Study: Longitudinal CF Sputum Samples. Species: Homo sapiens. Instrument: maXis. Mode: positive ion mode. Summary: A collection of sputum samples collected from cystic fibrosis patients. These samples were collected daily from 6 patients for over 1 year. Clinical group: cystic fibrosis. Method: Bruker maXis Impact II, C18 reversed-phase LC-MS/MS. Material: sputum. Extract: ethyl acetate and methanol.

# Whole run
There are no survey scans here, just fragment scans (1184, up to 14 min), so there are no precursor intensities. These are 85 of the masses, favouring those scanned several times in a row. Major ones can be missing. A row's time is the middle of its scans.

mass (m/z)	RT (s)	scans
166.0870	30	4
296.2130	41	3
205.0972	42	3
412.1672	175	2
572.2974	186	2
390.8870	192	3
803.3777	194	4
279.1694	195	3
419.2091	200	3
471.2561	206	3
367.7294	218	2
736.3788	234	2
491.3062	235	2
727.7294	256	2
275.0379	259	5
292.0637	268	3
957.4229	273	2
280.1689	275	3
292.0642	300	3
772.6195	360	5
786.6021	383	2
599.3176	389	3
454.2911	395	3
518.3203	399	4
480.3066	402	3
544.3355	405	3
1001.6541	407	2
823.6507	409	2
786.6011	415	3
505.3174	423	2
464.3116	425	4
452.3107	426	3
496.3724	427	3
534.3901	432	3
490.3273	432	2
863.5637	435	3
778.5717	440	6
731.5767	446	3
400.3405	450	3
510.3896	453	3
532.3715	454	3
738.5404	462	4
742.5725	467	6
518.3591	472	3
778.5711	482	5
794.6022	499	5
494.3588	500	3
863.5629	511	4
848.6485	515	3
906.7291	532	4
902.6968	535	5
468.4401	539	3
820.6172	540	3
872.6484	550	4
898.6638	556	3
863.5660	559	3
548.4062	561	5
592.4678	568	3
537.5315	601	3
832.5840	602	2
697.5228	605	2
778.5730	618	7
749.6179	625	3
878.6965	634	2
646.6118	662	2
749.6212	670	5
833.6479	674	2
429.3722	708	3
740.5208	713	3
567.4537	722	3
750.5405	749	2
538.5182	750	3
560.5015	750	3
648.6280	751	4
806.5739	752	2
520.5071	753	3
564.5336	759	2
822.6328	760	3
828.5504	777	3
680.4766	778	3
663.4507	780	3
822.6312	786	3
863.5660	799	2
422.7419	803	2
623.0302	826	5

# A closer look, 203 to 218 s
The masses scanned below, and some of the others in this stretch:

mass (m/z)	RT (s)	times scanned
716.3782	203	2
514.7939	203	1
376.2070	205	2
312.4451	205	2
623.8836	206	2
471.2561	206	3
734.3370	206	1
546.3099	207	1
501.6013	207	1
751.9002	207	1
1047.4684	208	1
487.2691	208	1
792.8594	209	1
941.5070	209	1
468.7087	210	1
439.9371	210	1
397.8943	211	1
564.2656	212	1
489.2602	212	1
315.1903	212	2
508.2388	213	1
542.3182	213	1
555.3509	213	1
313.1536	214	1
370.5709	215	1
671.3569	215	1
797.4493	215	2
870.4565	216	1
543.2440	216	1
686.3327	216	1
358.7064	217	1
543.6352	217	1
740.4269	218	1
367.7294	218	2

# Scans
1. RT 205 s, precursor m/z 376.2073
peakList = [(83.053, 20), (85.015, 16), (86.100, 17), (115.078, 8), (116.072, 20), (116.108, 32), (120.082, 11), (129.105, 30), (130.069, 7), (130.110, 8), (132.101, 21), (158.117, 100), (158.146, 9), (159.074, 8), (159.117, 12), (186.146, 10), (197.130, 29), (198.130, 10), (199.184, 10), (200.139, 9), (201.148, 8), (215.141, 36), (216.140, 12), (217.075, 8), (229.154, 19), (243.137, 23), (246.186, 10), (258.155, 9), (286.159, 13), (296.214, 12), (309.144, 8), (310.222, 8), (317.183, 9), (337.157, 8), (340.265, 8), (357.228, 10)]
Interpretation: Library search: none. No formula scored well. Small ions: 159.117 C12H15+, 120.082 C8H10N+.

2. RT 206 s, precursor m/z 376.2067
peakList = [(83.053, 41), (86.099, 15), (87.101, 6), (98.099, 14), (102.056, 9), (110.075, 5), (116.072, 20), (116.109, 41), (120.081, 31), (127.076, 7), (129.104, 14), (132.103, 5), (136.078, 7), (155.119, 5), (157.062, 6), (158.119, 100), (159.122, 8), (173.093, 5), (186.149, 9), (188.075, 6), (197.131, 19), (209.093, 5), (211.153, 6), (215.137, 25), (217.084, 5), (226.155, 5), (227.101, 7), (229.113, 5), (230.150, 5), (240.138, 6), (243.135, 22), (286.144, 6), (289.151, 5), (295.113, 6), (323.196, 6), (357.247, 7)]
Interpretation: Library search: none. No formula scored well. Small ions: 127.076 C7H11O2+, 120.081 C8H10N+. Often a marker: 120.081 (phenylalanine immonium); isomers are possible.

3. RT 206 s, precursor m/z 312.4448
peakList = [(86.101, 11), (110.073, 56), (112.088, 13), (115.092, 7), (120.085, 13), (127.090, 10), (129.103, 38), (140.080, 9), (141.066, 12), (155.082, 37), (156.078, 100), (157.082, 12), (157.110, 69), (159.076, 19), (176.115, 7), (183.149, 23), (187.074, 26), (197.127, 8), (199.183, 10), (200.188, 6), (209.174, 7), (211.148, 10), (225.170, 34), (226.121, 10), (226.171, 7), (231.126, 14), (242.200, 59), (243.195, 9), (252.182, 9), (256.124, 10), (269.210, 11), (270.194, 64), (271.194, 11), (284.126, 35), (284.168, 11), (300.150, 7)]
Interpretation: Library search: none. No formula scored well.

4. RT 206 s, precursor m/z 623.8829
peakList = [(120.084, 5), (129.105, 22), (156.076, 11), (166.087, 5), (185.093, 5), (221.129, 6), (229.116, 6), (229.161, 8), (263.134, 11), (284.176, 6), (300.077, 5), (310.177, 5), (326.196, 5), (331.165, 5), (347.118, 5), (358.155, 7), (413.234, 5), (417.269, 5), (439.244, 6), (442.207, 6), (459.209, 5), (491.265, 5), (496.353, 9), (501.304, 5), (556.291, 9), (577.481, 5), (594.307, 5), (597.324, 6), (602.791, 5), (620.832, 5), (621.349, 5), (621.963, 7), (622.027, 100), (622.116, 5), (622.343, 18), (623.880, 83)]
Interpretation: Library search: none. No formula scored well. Small ions: 166.087 C9H12NO2+, 156.076 C6H10N3O2+.

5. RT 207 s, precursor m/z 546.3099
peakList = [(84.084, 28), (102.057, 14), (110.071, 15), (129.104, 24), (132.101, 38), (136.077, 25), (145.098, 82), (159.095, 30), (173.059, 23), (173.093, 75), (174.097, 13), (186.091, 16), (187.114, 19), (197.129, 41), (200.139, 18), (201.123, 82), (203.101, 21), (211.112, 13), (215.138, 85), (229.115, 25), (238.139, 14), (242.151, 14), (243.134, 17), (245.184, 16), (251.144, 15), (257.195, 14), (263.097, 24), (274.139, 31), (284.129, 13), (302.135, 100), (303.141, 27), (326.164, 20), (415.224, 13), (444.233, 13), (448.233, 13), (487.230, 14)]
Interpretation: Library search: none. No formula scored well. Small ions: 173.093 C7H13N2O3+, 110.071 C5H8N3+. Often a marker: 110.071 (histidine immonium); isomers are possible.

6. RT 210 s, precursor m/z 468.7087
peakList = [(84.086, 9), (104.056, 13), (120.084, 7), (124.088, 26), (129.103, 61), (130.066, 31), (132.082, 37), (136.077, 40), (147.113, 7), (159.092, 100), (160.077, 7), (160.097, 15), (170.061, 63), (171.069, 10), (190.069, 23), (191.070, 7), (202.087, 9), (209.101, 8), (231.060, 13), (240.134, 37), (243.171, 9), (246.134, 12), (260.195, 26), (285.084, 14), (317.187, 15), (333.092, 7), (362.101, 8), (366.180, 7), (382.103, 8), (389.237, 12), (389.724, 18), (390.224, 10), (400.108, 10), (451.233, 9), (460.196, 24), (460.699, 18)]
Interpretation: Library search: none. No formula scored well. Small ions: 159.092 C10H11N2+, 147.113 C6H15N2O2+, 130.066 C9H8N+, 129.103 C6H13N2O+. Often a marker: 159.092 (tryptophan immonium), 130.066 (indole methylene); isomers are possible.

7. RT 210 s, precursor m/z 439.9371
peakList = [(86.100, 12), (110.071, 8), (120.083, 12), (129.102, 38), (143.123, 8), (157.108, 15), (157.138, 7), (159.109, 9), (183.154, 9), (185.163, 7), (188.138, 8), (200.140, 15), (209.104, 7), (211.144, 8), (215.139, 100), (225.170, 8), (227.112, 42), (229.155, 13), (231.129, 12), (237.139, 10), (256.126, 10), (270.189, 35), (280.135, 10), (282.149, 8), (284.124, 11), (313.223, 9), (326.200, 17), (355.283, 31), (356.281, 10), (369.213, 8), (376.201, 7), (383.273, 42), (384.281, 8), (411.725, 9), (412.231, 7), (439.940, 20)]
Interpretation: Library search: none. No formula scored well. Small ions: 157.108 C6H13N4O+, 129.102 C6H13N2O+, 110.071 C5H8N3+.

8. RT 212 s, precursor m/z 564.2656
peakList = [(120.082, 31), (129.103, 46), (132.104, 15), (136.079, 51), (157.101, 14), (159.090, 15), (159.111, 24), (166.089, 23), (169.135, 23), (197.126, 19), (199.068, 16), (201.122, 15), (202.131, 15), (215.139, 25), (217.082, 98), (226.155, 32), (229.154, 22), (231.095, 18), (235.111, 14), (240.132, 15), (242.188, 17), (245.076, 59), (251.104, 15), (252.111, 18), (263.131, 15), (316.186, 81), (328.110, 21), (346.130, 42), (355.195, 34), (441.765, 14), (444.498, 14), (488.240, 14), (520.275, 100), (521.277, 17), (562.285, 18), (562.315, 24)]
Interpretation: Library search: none. No formula scored well. Small ions: 157.101 C12H13+, 129.103 C6H13N2O+.

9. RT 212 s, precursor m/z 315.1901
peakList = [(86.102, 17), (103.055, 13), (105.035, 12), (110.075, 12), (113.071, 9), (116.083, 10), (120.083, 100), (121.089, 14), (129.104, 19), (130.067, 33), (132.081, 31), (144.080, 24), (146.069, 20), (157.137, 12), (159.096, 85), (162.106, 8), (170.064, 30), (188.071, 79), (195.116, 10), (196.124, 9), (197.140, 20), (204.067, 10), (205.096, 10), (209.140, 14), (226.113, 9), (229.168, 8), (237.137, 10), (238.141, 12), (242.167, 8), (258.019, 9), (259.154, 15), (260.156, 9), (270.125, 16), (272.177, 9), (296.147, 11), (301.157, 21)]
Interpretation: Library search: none. No formula scored well. Small ions: 132.081 C9H10N+, 113.071 C5H9N2O+, 103.055 C8H7+.

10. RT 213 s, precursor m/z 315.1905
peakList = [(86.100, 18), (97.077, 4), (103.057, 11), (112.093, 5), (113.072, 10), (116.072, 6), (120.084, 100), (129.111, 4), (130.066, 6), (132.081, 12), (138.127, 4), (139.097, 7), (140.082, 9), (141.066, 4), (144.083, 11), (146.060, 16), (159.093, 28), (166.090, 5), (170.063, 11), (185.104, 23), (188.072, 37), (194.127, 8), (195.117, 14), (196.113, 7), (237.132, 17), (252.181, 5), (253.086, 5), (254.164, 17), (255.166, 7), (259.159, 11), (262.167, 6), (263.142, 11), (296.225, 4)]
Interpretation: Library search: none. No formula scored well. Small ions: 132.081 C9H10N+, 130.066 C9H8N+.

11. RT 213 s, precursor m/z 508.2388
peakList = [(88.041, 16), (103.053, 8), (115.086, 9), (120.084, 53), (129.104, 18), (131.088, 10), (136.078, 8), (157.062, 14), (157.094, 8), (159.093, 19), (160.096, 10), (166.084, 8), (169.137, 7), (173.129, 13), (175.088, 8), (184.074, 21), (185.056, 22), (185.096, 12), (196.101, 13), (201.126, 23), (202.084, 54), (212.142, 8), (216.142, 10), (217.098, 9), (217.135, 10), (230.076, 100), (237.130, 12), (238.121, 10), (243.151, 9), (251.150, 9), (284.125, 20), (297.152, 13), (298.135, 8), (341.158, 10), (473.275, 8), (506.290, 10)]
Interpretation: C23H34N5O8+; most likely C23H33N5O8 as [M+H]+. No structure assigned. This scan alone may not settle the call.
Annotated peaks:
- 160.096 C7H14NO3+
- 173.129 C8H17N2O2+
- 175.088 C10H11N2O+
- 185.056 C7H9N2O4+
- 185.096 C13H13O+
- 201.126 C12H15N3+•
- 217.098 C12H13N2O2+
- 217.135 C13H17N2O+
- 230.076 C8H12N3O5+
- 243.151 C15H19N2O+
- 284.125 C12H18N3O5+

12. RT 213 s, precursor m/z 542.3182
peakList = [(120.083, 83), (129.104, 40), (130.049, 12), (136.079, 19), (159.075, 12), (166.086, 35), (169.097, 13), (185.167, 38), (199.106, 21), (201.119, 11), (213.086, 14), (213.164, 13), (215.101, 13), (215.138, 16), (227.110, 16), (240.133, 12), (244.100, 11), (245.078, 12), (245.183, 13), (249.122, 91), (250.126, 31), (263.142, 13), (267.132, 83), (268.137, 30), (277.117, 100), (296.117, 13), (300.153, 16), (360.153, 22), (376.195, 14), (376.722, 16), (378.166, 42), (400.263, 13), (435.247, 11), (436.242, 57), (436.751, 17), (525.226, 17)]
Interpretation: Ion formula probably C25H44N5O8+. This scan alone may not settle the call.
Annotated peaks:
- 166.086 C9H12NO2+
- 169.097 C8H13N2O2+
- 213.164 C16H21+
- 215.101 C7H13N5O3+•
- 244.100 C17H12N2+•
- 245.078 C9H13N2O6+
- 296.117 C17H16N2O3+•
- 360.153 C13H22N5O7+
- 376.195 C15H28N4O7+•
- 378.166 C20H26O7+•
- 435.247 C18H35N4O8+
- 436.242 C17H34N5O8+

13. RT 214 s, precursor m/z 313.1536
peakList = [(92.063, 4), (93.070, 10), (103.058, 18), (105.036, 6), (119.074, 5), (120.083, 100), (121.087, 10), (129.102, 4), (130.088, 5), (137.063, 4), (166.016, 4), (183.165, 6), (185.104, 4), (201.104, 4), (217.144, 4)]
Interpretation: The ion is C18H21N2O3+. Much of the strong signal is not assigned to this ion.

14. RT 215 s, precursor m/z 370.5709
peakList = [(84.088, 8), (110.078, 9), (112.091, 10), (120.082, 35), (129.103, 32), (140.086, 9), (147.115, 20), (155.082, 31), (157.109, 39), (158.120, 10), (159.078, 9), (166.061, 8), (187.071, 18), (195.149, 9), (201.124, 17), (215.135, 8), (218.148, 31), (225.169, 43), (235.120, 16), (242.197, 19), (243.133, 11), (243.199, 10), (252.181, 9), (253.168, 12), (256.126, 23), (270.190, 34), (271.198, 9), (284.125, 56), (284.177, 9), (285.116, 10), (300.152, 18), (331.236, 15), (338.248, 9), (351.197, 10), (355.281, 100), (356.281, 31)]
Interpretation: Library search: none. No formula scored well. Small ions: 155.082 C7H11N2O2+, 129.103 C6H13N2O+, 120.082 C8H10N+. Often a marker: 120.082 (phenylalanine immonium); isomers are possible.

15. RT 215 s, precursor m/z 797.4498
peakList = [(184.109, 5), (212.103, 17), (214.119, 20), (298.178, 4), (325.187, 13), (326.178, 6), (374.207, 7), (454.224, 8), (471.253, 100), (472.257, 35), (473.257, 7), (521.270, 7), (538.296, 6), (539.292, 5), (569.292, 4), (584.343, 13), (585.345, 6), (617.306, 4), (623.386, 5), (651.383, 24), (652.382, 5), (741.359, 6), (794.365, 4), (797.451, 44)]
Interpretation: Ion formula probably C35H61N10O11+.
Annotated peaks:
- 212.103 C9H14N3O3+
- 214.119 C9H16N3O3+
- 326.178 C9H24N7O6+
- 471.253 C15H35N8O9+
- 797.451 C35H61N10O11+ (precursor)

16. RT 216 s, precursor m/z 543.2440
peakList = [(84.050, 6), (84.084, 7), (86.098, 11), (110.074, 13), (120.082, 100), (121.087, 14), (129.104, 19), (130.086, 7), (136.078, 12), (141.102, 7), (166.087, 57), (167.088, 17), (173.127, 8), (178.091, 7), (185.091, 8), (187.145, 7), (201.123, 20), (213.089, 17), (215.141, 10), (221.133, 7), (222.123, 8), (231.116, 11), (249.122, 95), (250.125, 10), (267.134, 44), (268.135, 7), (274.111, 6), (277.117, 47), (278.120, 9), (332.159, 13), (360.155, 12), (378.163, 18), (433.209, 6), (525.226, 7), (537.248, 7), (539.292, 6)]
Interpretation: C27H35N4O8+; most likely C27H34N4O8 as [M+H]+. No structure assigned.
Chance of each structure for C27H34N4O8 [M+H]+:
- CC(O)C(NC(=O)C(CCC(=O)O)NC(=O)C(N)Cc1ccccc1)C(=O)NC(Cc1ccccc1)C(=O)O (in silico) 0.16
- something else 0.84
Annotated peaks:
- 130.086 C6H12NO2+
- 141.102 C7H13N2O+
- 166.087 C9H12NO2+
- 187.145 C9H19N2O2+
- 213.089 C12H11N3O+•
- 215.141 C13H17N3+•
- 221.133 C17H17+
- 267.134 C13H19N2O4+
- 332.159 C17H22N3O4+
- 360.155 C18H22N3O5+
- 378.163 C25H20N3O+
- 433.209 C21H29N4O6+

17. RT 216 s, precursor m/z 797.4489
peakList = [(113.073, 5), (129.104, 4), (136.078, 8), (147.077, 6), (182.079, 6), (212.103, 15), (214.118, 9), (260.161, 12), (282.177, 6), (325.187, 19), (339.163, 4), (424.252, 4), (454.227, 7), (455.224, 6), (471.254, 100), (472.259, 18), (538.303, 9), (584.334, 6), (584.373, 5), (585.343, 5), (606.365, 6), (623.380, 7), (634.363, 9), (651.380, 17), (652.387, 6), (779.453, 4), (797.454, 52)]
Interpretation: Ion formula probably C35H61N10O11+.
Annotated peaks:
- 147.077 C5H11N2O3+
- 212.103 C9H14N3O3+
- 282.177 C9H24N5O5+
- 538.303 C28H44NO9+
- 651.380 C25H51N10O10+
- 652.387 C27H54N7O11+
- 797.454 C35H61N10O11+ (precursor)

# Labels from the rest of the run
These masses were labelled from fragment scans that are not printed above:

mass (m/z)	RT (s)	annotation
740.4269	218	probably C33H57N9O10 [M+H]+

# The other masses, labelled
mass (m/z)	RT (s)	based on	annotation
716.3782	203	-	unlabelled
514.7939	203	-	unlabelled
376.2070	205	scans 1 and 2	unlabelled
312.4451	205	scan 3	unlabelled
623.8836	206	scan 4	unlabelled
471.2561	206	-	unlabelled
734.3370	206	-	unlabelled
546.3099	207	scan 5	unlabelled
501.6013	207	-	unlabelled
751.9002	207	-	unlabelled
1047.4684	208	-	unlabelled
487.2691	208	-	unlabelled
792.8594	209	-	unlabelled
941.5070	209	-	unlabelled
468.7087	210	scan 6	unlabelled
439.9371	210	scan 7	unlabelled
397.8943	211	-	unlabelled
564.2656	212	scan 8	unlabelled
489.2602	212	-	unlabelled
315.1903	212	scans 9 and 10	unlabelled
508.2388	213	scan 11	probably C23H33N5O8 [M+H]+
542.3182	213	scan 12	tentatively C25H44N5O8+
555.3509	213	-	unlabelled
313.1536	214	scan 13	probably C18H21N2O3+ (the spectrum may be mixed)
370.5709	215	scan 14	unlabelled
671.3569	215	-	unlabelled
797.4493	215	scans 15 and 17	tentatively C35H61N10O11+
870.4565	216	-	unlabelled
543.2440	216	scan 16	probably C27H34N4O8 [M+H]+
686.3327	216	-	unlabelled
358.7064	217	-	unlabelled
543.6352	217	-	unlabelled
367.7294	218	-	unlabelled